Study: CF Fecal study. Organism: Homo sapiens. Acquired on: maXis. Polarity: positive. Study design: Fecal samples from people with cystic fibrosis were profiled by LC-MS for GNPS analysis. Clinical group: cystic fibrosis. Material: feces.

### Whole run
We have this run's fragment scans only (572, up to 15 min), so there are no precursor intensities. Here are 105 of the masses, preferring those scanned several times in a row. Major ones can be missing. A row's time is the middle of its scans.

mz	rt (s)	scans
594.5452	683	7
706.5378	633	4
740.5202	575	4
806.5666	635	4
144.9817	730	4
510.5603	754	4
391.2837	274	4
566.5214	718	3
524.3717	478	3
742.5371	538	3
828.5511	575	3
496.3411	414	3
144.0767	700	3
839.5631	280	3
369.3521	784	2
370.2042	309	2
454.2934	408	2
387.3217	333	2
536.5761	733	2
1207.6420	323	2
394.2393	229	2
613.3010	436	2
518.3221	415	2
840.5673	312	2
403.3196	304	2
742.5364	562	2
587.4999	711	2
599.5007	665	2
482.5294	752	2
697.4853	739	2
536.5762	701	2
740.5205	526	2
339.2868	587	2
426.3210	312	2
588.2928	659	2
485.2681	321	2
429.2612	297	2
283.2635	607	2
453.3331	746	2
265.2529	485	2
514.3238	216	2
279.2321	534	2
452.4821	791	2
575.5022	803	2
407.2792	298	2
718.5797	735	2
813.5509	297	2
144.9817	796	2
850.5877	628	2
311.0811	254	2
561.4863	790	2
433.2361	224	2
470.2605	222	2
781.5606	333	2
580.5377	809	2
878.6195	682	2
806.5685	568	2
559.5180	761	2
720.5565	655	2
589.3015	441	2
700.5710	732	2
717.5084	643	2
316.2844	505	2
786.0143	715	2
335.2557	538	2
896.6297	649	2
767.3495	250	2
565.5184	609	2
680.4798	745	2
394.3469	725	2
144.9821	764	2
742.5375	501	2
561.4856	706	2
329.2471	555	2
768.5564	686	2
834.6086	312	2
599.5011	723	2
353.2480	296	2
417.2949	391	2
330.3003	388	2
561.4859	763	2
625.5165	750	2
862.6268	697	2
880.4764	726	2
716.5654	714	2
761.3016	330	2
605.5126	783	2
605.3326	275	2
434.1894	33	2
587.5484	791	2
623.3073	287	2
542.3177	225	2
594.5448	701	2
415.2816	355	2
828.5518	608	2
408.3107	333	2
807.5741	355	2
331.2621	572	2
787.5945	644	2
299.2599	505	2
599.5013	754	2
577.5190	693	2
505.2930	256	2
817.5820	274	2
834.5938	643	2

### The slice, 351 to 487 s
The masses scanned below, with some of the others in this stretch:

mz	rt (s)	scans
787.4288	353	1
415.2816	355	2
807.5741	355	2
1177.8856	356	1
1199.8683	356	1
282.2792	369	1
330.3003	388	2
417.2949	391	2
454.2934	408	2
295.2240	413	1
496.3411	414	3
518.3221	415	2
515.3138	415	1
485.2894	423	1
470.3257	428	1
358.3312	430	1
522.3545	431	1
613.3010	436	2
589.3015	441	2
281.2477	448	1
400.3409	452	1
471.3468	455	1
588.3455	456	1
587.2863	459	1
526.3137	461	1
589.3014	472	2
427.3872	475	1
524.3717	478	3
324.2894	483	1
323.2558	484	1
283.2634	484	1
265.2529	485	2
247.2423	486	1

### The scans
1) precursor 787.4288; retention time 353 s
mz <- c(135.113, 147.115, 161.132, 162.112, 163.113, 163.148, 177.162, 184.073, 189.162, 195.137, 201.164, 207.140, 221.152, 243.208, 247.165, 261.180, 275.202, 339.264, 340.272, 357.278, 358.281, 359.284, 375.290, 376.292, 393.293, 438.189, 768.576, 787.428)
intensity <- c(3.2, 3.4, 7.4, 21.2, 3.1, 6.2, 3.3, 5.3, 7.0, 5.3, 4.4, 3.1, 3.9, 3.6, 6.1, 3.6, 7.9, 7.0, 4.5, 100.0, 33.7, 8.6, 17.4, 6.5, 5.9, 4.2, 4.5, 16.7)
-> Fragments with one fitting formula: 163.148 C12H19+, 161.132 C12H17+. Formula: undetermined. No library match.

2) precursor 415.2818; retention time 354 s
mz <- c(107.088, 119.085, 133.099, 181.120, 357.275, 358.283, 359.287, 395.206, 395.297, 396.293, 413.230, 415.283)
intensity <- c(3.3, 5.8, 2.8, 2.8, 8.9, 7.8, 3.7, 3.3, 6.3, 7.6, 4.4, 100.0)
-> Tentatively ChenoDeoxyCholic acid, CC(CCC(=O)O)C1CCC2C3C(O)CC4CC(O)CCC4(C)C3CCC12C or a related isomer (C24H40O4, [M+Na]+).

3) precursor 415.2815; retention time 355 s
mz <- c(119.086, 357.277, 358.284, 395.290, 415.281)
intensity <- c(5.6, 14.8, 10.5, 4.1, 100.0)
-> Likely formula C24H40O4 ([M+Na]+, ion C24H40NaO4+). Confidence 0.76. Class: Steroids and steroid derivatives.
Candidates for C24H40O4 [M+Na]+, with the chance of each: Deoxycholic acid, CC(CCC(=O)O)C1CCC2C3CCC4CC(O)CCC4(C)C3CC(O)C12C: 32% | Isodeoxycholic acid, CC(CCC(=O)O)C1CCC2C3C(O)CC4CCCCC4(C)C3CC(O)C12C: 7% | 2beta,3alpha-Dihydroxy-5beta-cholan-24-oic Acid, CC(CCC(=O)O)C1CCC2C3CCC4CC(O)C(O)CC4(C)C3CCC12C: 5% | none of these: 56%

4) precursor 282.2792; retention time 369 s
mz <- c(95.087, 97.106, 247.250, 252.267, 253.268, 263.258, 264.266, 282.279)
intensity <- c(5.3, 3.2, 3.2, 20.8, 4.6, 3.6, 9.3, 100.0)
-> Composition C18H36NO+; not identified further. A better scan would help confirm this.

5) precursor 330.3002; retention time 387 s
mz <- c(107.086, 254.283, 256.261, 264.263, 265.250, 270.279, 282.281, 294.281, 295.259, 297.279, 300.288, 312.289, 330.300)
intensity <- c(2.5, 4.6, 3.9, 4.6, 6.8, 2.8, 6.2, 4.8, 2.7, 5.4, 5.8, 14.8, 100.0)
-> Likely formula C19H39NO3 ([M+H]+, ion C19H40NO3+).

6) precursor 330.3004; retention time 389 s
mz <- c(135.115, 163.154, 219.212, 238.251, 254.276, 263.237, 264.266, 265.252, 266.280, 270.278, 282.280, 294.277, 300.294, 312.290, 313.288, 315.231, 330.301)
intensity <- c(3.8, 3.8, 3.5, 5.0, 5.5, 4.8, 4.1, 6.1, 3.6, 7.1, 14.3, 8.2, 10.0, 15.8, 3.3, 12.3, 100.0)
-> Tentative composition C19H40NO3+. A better scan would help confirm this. Confidence 0.72.
Fragment ions: 330.301: C19H40NO3+ (precursor) | 312.290: C19H38NO2+ | 294.277: C19H36NO+ | 282.280: C18H36NO+ | 270.278: C17H36NO+ | 265.252: C18H33O+ | 263.237: C18H31O+ | 238.251: C16H32N+

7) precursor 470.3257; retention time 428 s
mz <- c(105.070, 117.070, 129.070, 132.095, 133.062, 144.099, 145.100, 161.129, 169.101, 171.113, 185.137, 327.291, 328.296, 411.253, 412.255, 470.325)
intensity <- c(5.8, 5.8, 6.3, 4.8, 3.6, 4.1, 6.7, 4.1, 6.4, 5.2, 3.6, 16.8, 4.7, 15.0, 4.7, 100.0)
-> Tentative composition C29H44NO4+. A better scan would help confirm this. Confidence 0.70.
Fragment ions: 470.325: C29H44NO4+ (precursor) | 411.253: C26H35O4+ | 327.291: C23H37N+• | 169.101: C13H13+ | 129.070: C10H9+ | 117.070: C9H9+ | 105.070: C8H9+

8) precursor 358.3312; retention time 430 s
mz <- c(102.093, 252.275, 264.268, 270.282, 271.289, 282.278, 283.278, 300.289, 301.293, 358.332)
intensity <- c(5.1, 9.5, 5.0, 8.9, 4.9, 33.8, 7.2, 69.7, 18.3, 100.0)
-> Composition C21H44NO3+; not identified further. A better scan would help confirm this. Confidence 0.92.
Fragment ions: 358.332: C21H44NO3+ (precursor) | 300.289: C18H38NO2+ | 282.278: C18H36NO+ | 264.268: C18H34N+

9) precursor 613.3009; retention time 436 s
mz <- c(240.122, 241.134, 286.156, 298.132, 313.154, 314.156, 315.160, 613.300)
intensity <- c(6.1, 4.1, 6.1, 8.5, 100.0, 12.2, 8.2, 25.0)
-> Tentatively C=CC1=C(C)C(=Cc2[nH]c(Cc3[nH]c(C=C4NC(=O)C(C=C)=C4C)c(C)c3CCC(=O)OC)c(CCC(=O)OC)c2C)NC1=O or a related isomer (C35H40N4O6, [M+H]+). Confidence 0.50. Class: Tetrapyrroles and derivatives.
Fragment ions: 613.300: C35H41N4O6+ (precursor) | 313.154: C18H21N2O3+ | 298.132: C20H16N3+ | 241.134: C15H17N2O+ | 240.122: C12H18NO4+

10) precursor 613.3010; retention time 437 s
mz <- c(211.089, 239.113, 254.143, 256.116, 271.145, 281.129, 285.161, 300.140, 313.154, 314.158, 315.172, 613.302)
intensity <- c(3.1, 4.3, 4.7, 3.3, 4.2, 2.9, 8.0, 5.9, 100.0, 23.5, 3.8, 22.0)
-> Tentatively C=CC1=C(C)C(=Cc2[nH]c(Cc3[nH]c(C=C4NC(=O)C(C=C)=C4C)c(C)c3CCC(=O)OC)c(CCC(=O)OC)c2C)NC1=O or a related isomer (C35H40N4O6, [M+H]+). Confidence 0.51. Class: Tetrapyrroles and derivatives.
Fragment ions: 613.302: C35H41N4O6+ (precursor) | 313.154: C18H21N2O3+ | 271.145: C16H19N2O2+ | 239.113: C10H15N4O3+

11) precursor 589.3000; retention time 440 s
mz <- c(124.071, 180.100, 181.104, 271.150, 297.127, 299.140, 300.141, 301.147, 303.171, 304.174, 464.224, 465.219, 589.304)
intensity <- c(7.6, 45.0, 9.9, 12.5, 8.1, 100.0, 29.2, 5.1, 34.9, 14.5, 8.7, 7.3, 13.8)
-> Tentatively C=CC1=C(C)C(Cc2[nH]c(Cc3[nH]c(C=C4NC(=O)C(C)=C4CC)c(C)c3CCC(=O)O)c(CCC(=O)O)c2C)NC1=O or a related isomer (C33H40N4O6, [M+H]+). Confidence 0.51. Class: Tetrapyrroles and derivatives.
Fragment ions: 589.304: C33H41N4O6+ (precursor) | 465.219: C30H29N2O3+ | 464.224: C31H30NO3+ | 303.171: C17H23N2O3+ | 299.140: C17H19N2O3+ | 297.127: C22H17O+ | 180.100: C8H12N4O+•

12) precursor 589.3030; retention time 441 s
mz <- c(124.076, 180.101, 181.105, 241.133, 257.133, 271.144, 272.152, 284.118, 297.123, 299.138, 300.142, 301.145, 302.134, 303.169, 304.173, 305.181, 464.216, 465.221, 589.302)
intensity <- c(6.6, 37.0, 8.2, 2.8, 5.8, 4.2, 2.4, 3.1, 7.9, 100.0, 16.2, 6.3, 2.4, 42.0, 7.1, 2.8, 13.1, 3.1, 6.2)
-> Tentatively C=CC1=C(C)C(Cc2[nH]c(Cc3[nH]c(C=C4NC(=O)C(C)=C4CC)c(C)c3CCC(=O)O)c(CCC(=O)O)c2C)NC1=O or a related isomer (C33H40N4O6, [M+H]+). Confidence 0.51. Class: Tetrapyrroles and derivatives.
Fragment ions: 589.302: C33H41N4O6+ (precursor) | 464.216: C26H30N3O5+ | 303.169: C17H23N2O3+ | 299.138: C17H19N2O3+ | 297.123: C17H17N2O3+ | 271.144: C16H19N2O2+ | 257.133: C20H17+ | 180.101: C10H14NO2+ | 124.076: C7H10NO+

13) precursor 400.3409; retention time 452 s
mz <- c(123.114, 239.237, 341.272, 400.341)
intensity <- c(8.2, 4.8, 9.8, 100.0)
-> Composition C23H46NO4+; not identified further.

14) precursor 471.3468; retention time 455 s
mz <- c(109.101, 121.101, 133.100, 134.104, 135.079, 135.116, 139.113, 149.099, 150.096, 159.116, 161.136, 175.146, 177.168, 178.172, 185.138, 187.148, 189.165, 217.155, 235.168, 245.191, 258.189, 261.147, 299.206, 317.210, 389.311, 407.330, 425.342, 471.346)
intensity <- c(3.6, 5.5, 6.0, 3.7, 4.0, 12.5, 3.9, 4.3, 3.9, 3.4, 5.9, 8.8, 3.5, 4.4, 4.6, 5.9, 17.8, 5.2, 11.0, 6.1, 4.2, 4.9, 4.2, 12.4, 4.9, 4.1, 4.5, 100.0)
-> Composition C30H47O4+; not identified further.

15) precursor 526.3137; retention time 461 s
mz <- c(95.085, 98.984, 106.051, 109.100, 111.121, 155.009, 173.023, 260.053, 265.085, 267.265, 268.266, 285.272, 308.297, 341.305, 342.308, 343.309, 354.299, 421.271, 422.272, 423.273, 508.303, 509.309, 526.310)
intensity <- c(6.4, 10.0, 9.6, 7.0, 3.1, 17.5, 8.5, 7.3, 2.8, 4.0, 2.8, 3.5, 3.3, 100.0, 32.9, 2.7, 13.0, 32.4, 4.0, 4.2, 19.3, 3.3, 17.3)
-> Likely the lipid LPS 18:0 (C24H48NO9P, [M+H]+). Confidence 0.75.
Fragment ions: 526.310: C24H49NO9P+ (precursor) | 508.303: C24H47NO8P+ | 421.271: C21H42O6P+ | 354.299: C21H40NO3+ | 341.305: C21H41O3+ | 260.053: C6H15NO8P+ | 155.009: C3H8O5P+ | 109.100: C8H13+ | 98.984: H4O4P+ | 95.085: C7H11+

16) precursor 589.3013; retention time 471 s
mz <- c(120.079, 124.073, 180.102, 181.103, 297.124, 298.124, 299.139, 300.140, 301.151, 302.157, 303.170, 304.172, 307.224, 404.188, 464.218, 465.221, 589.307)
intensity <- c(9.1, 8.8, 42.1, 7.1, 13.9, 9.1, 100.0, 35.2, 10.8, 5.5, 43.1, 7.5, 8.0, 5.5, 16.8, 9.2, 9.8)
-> Tentatively C=CC1=C(C)C(Cc2[nH]c(Cc3[nH]c(C=C4NC(=O)C(C)=C4CC)c(C)c3CCC(=O)O)c(CCC(=O)O)c2C)NC1=O or a related isomer (C33H40N4O6, [M+H]+). Confidence 0.51. Class: Tetrapyrroles and derivatives.
Fragment ions: 589.307: C33H41N4O6+ (precursor) | 307.224: C14H31N2O5+ | 303.170: C17H23N2O3+ | 299.139: C17H19N2O3+ | 297.124: C17H17N2O3+ | 180.102: C10H14NO2+

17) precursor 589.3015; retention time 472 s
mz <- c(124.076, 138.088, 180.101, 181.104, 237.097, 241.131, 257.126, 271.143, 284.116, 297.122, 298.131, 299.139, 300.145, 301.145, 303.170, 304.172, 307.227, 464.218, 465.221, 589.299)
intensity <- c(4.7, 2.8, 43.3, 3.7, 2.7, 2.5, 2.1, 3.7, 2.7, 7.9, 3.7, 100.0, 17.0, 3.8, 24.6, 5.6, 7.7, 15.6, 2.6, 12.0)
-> Tentatively C=CC1=C(C)C(Cc2[nH]c(Cc3[nH]c(C=C4NC(=O)C(C)=C4CC)c(C)c3CCC(=O)O)c(CCC(=O)O)c2C)NC1=O or a related isomer (C33H40N4O6, [M+H]+). Confidence 0.51. Class: Tetrapyrroles and derivatives.
Fragment ions: 589.299: C33H41N4O6+ (precursor) | 464.218: C26H30N3O5+ | 307.227: C19H31O3+ | 303.170: C17H23N2O3+ | 299.139: C17H19N2O3+ | 297.122: C17H17N2O3+ | 180.101: C10H14NO2+ | 124.076: C7H10NO+

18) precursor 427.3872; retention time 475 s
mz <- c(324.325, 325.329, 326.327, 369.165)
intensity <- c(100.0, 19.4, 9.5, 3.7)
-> Tentatively carboxymethyl-dimethyl-[3-(octadecanoylamino)propyl]azanium, CCCCCCCCCCCCCCCCCC(=O)NCCC[N+](C)(C)CC(=O)[O-] or a related isomer (C25H50N2O3, [M+H]+). Confidence 0.69.
Fragment ions: 324.325: C21H42NO+

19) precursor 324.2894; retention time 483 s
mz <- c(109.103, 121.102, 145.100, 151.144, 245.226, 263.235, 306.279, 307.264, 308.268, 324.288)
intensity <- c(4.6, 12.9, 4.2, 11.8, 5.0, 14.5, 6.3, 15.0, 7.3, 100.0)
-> Tentatively the lipid NAE 18:2 (C20H37NO2, [M+H]+). Confidence 0.56.
Fragment ions: 324.288: C20H38NO2+ (precursor) | 307.264: C20H35O2+ | 306.279: C20H36NO+ | 263.235: C18H31O+ | 245.226: C18H29+ | 145.100: C11H13+

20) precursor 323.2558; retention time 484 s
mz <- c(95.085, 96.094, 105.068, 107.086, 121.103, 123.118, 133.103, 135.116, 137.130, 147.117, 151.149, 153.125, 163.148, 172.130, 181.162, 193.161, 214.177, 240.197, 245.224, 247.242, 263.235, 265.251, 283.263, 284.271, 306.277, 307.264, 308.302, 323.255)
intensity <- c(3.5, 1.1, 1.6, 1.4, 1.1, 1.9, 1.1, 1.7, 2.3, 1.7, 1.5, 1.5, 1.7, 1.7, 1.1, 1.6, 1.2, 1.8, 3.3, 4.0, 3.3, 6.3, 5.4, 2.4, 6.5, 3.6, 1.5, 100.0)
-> Tentative composition C20H35O3+. A better scan would help confirm this.

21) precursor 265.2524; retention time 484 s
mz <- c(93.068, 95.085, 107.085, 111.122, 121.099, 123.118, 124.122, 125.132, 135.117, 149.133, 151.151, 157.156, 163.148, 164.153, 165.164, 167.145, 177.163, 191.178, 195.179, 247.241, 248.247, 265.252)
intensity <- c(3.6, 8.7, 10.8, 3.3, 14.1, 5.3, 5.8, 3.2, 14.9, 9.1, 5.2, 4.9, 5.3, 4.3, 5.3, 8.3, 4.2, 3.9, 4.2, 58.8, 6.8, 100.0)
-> Likely formula C18H32O ([M+H]+, ion C18H33O+). Confidence 0.71.
Fragment ions: 265.252: C18H33O+ (precursor) | 247.241: C18H31+ | 191.178: C14H23+ | 177.163: C13H21+ | 165.164: C12H21+ | 163.148: C12H19+ | 149.133: C11H17+ | 135.117: C10H15+ | 125.132: C9H17+ | 107.085: C8H11+ | 95.085: C7H11+

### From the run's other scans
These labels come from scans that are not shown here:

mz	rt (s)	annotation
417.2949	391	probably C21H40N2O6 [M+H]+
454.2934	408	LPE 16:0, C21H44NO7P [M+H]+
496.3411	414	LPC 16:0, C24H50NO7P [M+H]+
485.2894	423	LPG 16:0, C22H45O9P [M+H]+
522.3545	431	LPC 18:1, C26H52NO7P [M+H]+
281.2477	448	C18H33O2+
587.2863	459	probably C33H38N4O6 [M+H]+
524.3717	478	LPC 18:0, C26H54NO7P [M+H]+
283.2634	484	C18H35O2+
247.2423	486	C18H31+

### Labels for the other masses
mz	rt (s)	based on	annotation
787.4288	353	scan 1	not assigned
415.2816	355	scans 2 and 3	tentatively ChenoDeoxyCholic acid or an isomer, C24H40O4 [M+Na]+
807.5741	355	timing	probably [2M+Na]+ of the molecule that gives 415.2816 (tentatively ChenoDeoxyCholic acid or an isomer)
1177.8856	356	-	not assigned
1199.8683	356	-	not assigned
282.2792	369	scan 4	probably C18H36NO+
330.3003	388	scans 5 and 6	probably C19H39NO3 [M+H]+
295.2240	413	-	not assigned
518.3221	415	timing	probably [M+Na]+ of the molecule that gives 496.3411 (LPC 16:0)
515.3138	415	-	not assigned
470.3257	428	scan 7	tentatively C29H44NO4+
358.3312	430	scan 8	probably C21H44NO3+
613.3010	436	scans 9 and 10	tentatively C=CC1=C(C)C(=Cc2[nH]c(Cc3[nH]c(C=C4NC(=O)C(C=C)=C4C)c(C)c3CCC(=O)OC)c(CCC(=O)OC)c2C)NC1=O or an isomer, C35H40N4O6 [M+H]+
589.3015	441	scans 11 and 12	tentatively C=CC1=C(C)C(Cc2[nH]c(Cc3[nH]c(C=C4NC(=O)C(C)=C4CC)c(C)c3CCC(=O)O)c(CCC(=O)O)c2C)NC1=O or an isomer, C33H40N4O6 [M+H]+
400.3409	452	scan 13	probably C23H46NO4+
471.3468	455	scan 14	probably C30H47O4+
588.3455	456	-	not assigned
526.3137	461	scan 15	likely LPS 18:0, C24H48NO9P [M+H]+
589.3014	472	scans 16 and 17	tentatively C=CC1=C(C)C(Cc2[nH]c(Cc3[nH]c(C=C4NC(=O)C(C)=C4CC)c(C)c3CCC(=O)O)c(CCC(=O)O)c2C)NC1=O or an isomer, C33H40N4O6 [M+H]+
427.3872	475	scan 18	tentatively carboxymethyl-dimethyl-[3-(octadecanoylamino)propyl]azanium or an isomer, C25H50N2O3 [M+H]+, usually a lab contaminant
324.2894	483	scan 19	tentatively NAE 18:2, C20H37NO2 [M+H]+
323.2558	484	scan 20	tentatively C20H35O3+
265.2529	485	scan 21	probably C18H32O [M+H]+

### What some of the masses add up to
- At 355 s, 2 masses probably come from one molecule, tentatively ChenoDeoxyCholic acid or an isomer (C24H40O4): 415.2816 [M+Na]+ and 807.5741 [2M+Na]+.
- At 414 s, 2 masses probably come from one molecule, LPC 16:0 (C24H50NO7P): 496.3411 [M+H]+ and 518.3221 [M+Na]+.